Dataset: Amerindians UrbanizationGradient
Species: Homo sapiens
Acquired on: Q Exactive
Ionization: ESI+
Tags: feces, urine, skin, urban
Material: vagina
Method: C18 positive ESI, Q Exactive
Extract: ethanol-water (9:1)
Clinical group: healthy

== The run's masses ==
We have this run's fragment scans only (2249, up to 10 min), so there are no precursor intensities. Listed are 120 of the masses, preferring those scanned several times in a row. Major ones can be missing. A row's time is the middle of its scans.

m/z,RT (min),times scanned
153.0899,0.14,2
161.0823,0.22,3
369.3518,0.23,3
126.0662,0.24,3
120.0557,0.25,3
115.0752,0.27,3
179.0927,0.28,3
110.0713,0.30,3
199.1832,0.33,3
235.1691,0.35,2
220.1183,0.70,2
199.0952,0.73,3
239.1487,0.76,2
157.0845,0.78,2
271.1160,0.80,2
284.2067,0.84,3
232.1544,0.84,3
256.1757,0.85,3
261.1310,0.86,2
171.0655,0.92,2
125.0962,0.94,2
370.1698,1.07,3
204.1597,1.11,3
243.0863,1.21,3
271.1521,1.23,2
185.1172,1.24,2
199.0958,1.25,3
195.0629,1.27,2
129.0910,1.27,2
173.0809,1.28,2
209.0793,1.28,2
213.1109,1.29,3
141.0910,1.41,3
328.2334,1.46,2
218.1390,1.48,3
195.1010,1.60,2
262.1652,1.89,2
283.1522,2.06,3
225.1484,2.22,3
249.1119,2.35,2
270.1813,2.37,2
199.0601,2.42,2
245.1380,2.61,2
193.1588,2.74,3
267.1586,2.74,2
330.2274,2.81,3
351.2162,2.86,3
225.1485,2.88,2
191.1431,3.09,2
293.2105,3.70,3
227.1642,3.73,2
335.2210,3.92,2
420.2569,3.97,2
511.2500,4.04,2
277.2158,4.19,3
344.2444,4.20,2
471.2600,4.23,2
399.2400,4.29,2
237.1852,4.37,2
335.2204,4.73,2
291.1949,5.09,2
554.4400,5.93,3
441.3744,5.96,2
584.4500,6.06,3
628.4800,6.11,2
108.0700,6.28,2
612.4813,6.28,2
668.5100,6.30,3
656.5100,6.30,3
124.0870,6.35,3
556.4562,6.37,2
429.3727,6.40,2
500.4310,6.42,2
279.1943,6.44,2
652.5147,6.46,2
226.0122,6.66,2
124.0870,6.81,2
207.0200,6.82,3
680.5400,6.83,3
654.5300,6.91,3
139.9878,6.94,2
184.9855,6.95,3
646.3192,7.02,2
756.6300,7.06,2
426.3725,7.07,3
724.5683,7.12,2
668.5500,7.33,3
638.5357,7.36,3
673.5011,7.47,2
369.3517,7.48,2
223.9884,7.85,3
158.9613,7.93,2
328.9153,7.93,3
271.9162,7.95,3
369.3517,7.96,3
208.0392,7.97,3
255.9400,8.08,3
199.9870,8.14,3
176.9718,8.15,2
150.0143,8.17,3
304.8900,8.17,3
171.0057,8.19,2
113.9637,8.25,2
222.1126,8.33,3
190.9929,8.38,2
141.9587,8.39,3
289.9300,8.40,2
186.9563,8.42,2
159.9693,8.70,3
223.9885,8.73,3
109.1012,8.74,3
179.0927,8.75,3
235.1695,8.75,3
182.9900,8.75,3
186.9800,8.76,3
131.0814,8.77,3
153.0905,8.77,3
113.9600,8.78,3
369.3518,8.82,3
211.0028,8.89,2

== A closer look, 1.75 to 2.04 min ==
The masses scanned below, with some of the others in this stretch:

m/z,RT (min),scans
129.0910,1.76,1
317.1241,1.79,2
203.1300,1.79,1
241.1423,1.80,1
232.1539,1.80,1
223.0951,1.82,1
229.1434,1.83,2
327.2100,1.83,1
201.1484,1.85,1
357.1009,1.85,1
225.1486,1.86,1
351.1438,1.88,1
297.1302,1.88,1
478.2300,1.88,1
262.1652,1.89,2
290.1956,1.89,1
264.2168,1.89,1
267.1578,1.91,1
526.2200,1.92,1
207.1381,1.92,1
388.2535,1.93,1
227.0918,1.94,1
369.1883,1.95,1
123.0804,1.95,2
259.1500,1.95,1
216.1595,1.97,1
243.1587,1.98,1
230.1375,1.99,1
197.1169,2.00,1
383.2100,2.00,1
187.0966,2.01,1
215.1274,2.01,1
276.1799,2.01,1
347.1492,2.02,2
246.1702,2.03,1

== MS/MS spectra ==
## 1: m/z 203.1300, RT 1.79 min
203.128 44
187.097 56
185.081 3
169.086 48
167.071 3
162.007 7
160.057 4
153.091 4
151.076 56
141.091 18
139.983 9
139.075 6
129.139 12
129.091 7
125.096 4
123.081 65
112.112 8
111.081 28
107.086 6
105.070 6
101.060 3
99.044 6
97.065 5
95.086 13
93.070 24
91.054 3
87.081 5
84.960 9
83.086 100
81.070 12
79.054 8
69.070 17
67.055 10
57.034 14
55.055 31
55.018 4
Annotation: Ion C10H19O4+, likely [M+H]+ of C10H18O4; structure open. Estimated probability 0.78.
Peak formulas, by exact mass:
- 55.055: C4H7+
- 57.034: C3H5O+
- 67.055: C5H7+
- 69.070: C5H9+
- 79.054: C6H7+
- 81.070: C6H9+
- 83.086: C6H11+
- 87.081: C5H11O+
- 93.070: C7H9+
- 95.086: C7H11+
- 97.065: C6H9O+
- 99.044: C5H7O2+
- 105.070: C8H9+
- 107.086: C8H11+
- 111.081: C7H11O+ (C3H8O3 lost)
- 129.091: C7H13O2+ (C3H6O2 lost)
- 139.075: C8H11O2+
- 141.091: C8H13O2+ (C2H6O2 lost)
- 151.076: C9H11O2+
- 169.086: C9H13O3+
- 187.097: C9H15O4+ (CH4 lost)
- 203.128: C10H19O4+ (precursor)

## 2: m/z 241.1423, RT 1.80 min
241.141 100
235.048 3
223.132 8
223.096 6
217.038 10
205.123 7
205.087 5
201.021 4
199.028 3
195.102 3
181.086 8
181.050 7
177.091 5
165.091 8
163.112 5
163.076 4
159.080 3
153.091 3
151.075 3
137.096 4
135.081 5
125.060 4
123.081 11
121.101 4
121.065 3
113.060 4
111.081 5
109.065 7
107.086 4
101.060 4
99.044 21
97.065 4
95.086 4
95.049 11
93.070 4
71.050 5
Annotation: Mass differences fit H2O to 223.132, C2H6O to 195.102, C6H10O4 to 95.086. Fragments with one fitting formula: 163.112 C11H15O+, 137.096 C9H13O+, 125.060 C7H9O2+, 121.065 C8H9O+, 113.060 C6H9O2+, 111.081 C7H11O+, 109.065 C7H9O+, 107.086 C8H11+, 101.060 C5H9O2+, 99.044 C5H7O2+, 97.065 C6H9O+, 95.086 C7H11+, 95.049 C6H7O+, 93.070 C7H9+, 71.050 C4H7O+.

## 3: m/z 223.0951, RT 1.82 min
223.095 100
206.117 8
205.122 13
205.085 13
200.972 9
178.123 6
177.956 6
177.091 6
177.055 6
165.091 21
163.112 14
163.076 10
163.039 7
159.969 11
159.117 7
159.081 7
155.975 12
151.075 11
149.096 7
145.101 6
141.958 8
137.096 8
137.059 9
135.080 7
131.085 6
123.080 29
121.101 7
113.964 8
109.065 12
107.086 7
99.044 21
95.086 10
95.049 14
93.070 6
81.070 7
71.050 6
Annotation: Tentative composition C10H16NaO4+. Estimated probability 0.63.
Peak formulas, by exact mass:
- 71.050: C4H7O+
- 81.070: C6H9+
- 93.070: C7H9+
- 95.049: C6H7O+
- 95.086: C7H11+
- 99.044: C5H7O2+
- 107.086: C8H11+
- 109.065: C7H9O+
- 131.085: C10H11+
- 137.059: C8H9O2+
- 137.096: C9H13O+ (CH3NaO3 lost)
- 151.075: C9H11O2+
- 163.076: C10H11O2+
- 165.091: C10H13O2+
- 205.085: C10H14NaO3+ (H2O lost)
- 223.095: C10H16NaO4+ (precursor)

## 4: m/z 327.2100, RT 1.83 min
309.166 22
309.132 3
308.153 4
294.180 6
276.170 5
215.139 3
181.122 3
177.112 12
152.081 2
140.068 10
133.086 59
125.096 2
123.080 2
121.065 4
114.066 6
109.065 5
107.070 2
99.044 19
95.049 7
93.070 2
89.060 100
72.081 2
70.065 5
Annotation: Fragments with one fitting formula: 114.066 C4H8N3O+, 99.044 C5H7O2+, 89.060 C4H9O2+, 70.065 C4H8N+.

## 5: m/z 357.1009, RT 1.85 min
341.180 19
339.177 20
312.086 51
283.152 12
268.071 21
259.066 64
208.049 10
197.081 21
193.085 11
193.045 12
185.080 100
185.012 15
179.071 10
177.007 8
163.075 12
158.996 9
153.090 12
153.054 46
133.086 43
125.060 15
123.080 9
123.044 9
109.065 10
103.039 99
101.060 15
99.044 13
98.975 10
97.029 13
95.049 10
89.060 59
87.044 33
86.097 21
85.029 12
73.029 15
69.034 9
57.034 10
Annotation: Tentative composition C15H18NO9+. The selected precursor is its M+1 isotope peak. Estimated probability 0.61.

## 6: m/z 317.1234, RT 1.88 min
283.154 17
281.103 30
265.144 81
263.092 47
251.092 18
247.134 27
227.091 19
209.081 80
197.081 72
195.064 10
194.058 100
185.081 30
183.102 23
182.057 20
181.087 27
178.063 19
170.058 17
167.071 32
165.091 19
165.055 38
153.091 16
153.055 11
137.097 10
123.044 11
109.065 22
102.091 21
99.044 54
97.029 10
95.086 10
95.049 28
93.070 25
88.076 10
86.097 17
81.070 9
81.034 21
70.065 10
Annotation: Mass differences fit 2 H2O to 281.103, 3 H2O to 263.092, C5H8O4 to 185.081. Fragments with one fitting formula: 167.071 C9H11O3+, 153.055 C8H9O3+, 137.097 C9H13O+, 123.044 C7H7O2+, 109.065 C7H9O+, 102.091 C5H12NO+, 99.044 C5H7O2+, 97.029 C5H5O2+, 95.086 C7H11+, 95.049 C6H7O+, 93.070 C7H9+, 88.076 C4H10NO+, 86.097 C5H12N+, 81.070 C6H9+, 81.034 C5H5O+, 70.065 C4H8N+.

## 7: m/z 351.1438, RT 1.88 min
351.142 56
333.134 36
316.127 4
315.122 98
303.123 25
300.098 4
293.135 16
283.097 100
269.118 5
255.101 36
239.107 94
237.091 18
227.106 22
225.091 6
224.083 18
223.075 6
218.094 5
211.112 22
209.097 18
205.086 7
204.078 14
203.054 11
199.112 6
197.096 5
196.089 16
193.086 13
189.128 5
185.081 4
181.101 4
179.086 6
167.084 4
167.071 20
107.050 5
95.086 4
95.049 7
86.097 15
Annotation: Mass differences fit H2O to 333.134, 2 H2O to 315.122. Fragments with one fitting formula: 95.049 C6H7O+, 86.097 C5H12N+.

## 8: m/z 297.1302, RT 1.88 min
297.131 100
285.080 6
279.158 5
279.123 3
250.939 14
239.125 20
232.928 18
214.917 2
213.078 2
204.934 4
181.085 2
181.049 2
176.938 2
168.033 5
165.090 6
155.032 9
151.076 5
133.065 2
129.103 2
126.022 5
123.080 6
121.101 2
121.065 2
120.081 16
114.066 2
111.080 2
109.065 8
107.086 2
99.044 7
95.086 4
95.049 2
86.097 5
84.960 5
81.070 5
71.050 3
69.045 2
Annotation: Fragments with one fitting formula: 129.103 C6H13N2O+, 121.065 C8H9O+, 114.066 C4H8N3O+, 111.080 C7H11O+, 109.065 C7H9O+, 107.086 C8H11+, 99.044 C5H7O2+, 95.086 C7H11+, 95.049 C6H7O+, 86.097 C5H12N+, 81.070 C6H9+, 71.050 C4H7O+, 69.045 C3H5N2+.

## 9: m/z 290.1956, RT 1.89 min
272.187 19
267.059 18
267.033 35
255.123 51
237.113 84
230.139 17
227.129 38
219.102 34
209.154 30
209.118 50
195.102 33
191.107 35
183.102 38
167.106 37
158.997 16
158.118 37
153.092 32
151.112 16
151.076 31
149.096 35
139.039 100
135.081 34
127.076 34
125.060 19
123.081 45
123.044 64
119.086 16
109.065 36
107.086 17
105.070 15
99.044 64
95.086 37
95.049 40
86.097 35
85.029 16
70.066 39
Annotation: Tentative composition C14H28NO5+. This scan alone may not settle the call. Estimated probability 0.74.
Peak formulas, by exact mass:
- 70.066: C4H8N+
- 85.029: C4H5O2+
- 86.097: C5H12N+
- 95.049: C6H7O+
- 95.086: C7H11+
- 99.044: C5H7O2+
- 105.070: C8H9+
- 107.086: C8H11+
- 109.065: C7H9O+
- 119.086: C9H11+
- 123.044: C7H7O2+
- 125.060: C7H9O2+
- 127.076: C7H11O2+
- 139.039: C7H7O3+
- 151.076: C9H11O2+
- 151.112: C10H15O+
- 153.092: C9H13O2+
- 158.118: C8H16NO2+
- 191.107: C12H15O2+
- 195.102: C11H15O3+
- 209.118: C12H17O3+
- 209.154: C13H21O2+
- 227.129: C12H19O4+
- 230.139: C11H20NO4+ (C3H8O lost)
- 272.187: C14H26NO4+ (H2O lost)

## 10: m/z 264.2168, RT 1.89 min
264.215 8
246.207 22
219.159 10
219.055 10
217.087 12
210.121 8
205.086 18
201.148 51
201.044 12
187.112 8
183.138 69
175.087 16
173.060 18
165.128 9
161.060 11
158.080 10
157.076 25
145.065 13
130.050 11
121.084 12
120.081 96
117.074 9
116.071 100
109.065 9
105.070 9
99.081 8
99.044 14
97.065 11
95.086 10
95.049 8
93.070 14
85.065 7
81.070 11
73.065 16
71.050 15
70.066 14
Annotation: Tentative composition C13H30NO4+. Estimated probability 0.71.
Peak formulas, by exact mass:
- 71.050: C4H7O+
- 73.065: C4H9O+
- 81.070: C6H9+
- 85.065: C5H9O+
- 93.070: C7H9+
- 95.049: C6H7O+
- 95.086: C7H11+
- 97.065: C6H9O+
- 99.044: C5H7O2+
- 99.081: C6H11O+
- 105.070: C8H9+
- 109.065: C7H9O+
- 165.128: C11H17O+
- 183.138: C11H19O2+
- 201.148: C11H21O3+
- 219.159: C11H23O4+ (C2H7N lost)
- 246.207: C13H28NO3+ (H2O lost)
- 264.215: C13H30NO4+ (precursor)

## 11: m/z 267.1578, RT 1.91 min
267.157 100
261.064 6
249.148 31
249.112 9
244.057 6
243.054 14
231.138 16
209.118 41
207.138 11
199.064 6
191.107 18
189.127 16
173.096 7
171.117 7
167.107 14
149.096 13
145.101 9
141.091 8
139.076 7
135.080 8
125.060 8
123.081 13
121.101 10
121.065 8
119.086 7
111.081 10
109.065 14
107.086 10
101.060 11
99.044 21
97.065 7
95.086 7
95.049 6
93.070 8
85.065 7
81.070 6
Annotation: Ion C15H23O4+, likely [M+H]+ of C15H22O4; structure open. Estimated probability 0.79.
Peak formulas, by exact mass:
- 81.070: C6H9+
- 85.065: C5H9O+
- 93.070: C7H9+
- 95.049: C6H7O+
- 95.086: C7H11+
- 97.065: C6H9O+
- 99.044: C5H7O2+
- 101.060: C5H9O2+
- 107.086: C8H11+
- 109.065: C7H9O+
- 111.081: C7H11O+
- 119.086: C9H11+
- 121.065: C8H9O+
- 125.060: C7H9O2+
- 139.076: C8H11O2+
- 141.091: C8H13O2+
- 145.101: C11H13+
- 167.107: C10H15O2+
- 171.117: C13H15+
- 173.096: C12H13O+
- 189.127: C13H17O+ (C2H6O3 lost)
- 191.107: C12H15O2+ (C3H8O2 lost)
- 207.138: C13H19O2+ (C2H4O2 lost)
- 209.118: C12H17O3+ (C3H6O lost)
- 231.138: C15H19O2+ (2 H2O lost)
- 249.148: C15H21O3+ (H2O lost)
- 267.157: C15H23O4+ (precursor)

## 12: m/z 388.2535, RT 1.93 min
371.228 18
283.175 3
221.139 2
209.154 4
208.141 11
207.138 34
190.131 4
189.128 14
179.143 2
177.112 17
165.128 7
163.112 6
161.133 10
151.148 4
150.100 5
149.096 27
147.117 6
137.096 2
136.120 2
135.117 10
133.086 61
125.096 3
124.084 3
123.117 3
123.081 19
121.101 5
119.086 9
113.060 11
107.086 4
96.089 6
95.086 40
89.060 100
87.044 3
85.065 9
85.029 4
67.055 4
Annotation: Tentatively Octaethylene glycol, OCCOCCOCCOCCOCCOCCOCCOCCO (C16H34O9, [M+NH4]+). Estimated probability 0.67.
Possible structures for C16H34O9 [M+NH4]+ (probability):
- Octaethylene glycol, OCCOCCOCCOCCOCCOCCOCCOCCO 67%
- none of these 33%
Peak formulas, by exact mass:
- 85.065: C5H9O+
- 89.060: C4H9O2+
- 95.086: C7H11+
- 107.086: C8H11+
- 113.060: C6H9O2+
- 119.086: C9H11+
- 147.117: C11H15+
- 161.133: C12H17+
- 163.112: C11H15O+
- 165.128: C11H17O+
- 177.112: C8H17O4+
- 189.128: C13H17O+
- 207.138: C13H19O2+
- 209.154: C13H21O2+
- 371.228: C16H35O9+ (NH3 lost)

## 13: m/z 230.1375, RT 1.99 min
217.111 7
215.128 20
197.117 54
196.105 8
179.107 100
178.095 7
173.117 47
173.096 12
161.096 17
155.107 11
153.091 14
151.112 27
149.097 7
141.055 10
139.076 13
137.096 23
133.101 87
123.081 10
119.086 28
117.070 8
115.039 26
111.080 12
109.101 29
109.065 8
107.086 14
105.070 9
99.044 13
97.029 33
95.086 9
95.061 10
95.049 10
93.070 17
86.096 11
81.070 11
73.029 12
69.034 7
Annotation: Tentative composition C11H20NO4+. Estimated probability 0.85.
Peak formulas, by exact mass:
- 69.034: C4H5O+
- 73.029: C3H5O2+
- 81.070: C6H9+
- 86.096: C5H12N+
- 93.070: C7H9+
- 95.049: C6H7O+
- 95.086: C7H11+
- 97.029: C5H5O2+
- 99.044: C5H7O2+
- 105.070: C8H9+
- 107.086: C8H11+
- 109.065: C7H9O+
- 109.101: C8H13+
- 111.080: C7H11O+
- 115.039: C5H7O3+
- 117.070: C9H9+
- 119.086: C9H11+
- 137.096: C9H13O+ (C2H7NO3 lost)
- 139.076: C8H11O2+ (C3H9NO2 lost)
- 141.055: C7H9O3+ (C4H11NO lost)
- 151.112: C10H15O+ (CH5NO3 lost)
- 153.091: C9H13O2+ (C2H7NO2 lost)
- 155.107: C9H15O2+ (C2H5NO2 lost)
- 173.117: C9H17O3+ (C2H3NO lost)

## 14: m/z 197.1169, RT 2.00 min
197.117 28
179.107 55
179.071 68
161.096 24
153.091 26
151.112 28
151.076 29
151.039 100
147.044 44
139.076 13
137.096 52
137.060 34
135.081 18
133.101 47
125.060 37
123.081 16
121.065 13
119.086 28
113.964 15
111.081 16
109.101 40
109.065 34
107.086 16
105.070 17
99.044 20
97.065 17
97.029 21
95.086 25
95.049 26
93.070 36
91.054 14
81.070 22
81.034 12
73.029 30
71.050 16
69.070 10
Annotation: Ion formula C11H17O3+; adduct and structure open. Estimated probability 1.00.
Peak formulas, by exact mass:
- 69.070: C5H9+
- 71.050: C4H7O+
- 73.029: C3H5O2+
- 81.034: C5H5O+
- 81.070: C6H9+
- 91.054: C7H7+
- 93.070: C7H9+
- 95.049: C6H7O+
- 95.086: C7H11+
- 97.029: C5H5O2+
- 97.065: C6H9O+
- 99.044: C5H7O2+ (C6H10O lost)
- 105.070: C8H9+ (C3H8O3 lost)
- 107.086: C8H11+ (C3H6O3 lost)
- 109.065: C7H9O+ (C4H8O2 lost)
- 109.101: C8H13+ (C3H4O3 lost)
- 111.081: C7H11O+ (C4H6O2 lost)
- 119.086: C9H11+ (C2H6O3 lost)
- 121.065: C8H9O+ (C3H8O2 lost)
- 125.060: C7H9O2+ (C4H8O lost)
- 137.060: C8H9O2+ (C3H8O lost)
- 137.096: C9H13O+ (C2H4O2 lost)
- 139.076: C8H11O2+ (C3H6O lost)
- 151.076: C9H11O2+ (C2H6O lost)
- 151.112: C10H15O+ (CH2O2 lost)
- 153.091: C9H13O2+ (C2H4O lost)
- 161.096: C11H13O+ (2 H2O lost)
- 179.107: C11H15O2+ (H2O lost)
- 197.117: C11H17O3+ (precursor)

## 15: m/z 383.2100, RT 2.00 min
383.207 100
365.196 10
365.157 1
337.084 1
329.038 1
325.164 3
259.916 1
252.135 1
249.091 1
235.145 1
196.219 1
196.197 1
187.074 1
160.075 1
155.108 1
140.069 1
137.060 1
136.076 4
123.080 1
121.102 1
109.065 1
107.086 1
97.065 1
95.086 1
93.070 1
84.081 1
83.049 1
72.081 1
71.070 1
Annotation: Fragments with one fitting formula: 137.060 C8H9O2+, 136.076 C8H10NO+, 107.086 C8H11+, 97.065 C6H9O+, 95.086 C7H11+, 93.070 C7H9+, 84.081 C5H10N+, 83.049 C5H7O+, 72.081 C4H10N+.

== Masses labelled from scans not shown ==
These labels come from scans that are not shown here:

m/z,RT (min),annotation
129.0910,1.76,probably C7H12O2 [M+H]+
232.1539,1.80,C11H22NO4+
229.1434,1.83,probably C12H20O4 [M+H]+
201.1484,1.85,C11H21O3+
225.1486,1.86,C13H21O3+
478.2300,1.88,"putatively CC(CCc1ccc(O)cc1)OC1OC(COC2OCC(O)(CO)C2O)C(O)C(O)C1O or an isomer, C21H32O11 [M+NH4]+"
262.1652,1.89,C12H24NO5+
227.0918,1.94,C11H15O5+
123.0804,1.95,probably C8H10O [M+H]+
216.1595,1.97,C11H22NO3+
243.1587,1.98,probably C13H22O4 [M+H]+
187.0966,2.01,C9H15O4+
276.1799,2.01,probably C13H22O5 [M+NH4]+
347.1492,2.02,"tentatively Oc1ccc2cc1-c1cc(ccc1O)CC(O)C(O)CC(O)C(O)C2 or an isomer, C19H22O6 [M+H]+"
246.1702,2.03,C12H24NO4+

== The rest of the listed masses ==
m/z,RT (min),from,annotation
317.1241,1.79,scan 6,unknown
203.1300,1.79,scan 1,probably C10H18O4 [M+H]+
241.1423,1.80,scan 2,unknown
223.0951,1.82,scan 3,tentatively C10H16NaO4+
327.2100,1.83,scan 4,unknown
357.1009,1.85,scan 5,perhaps an isotope peak of C15H18NO9+
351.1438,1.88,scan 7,unknown
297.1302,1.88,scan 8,unknown
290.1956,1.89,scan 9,tentatively C14H28NO5+
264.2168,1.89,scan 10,tentatively C13H30NO4+
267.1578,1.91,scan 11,probably C15H22O4 [M+H]+
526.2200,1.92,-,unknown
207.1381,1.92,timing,probably [M+H-2H2O]+ of the molecule that gives 243.1587 (C13H22O4)
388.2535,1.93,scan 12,"tentatively Octaethylene glycol, C16H34O9 [M+NH4]+, usually a lab contaminant"
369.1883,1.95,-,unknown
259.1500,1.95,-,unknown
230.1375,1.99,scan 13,tentatively C11H20NO4+
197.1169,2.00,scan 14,C11H17O3+
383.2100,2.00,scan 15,unknown
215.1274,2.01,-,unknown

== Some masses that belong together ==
- At 1.98 min, 2 masses probably come from one molecule, C13H22O4: 243.1587 [M+H]+ and 207.1381 [M+H-2H2O]+.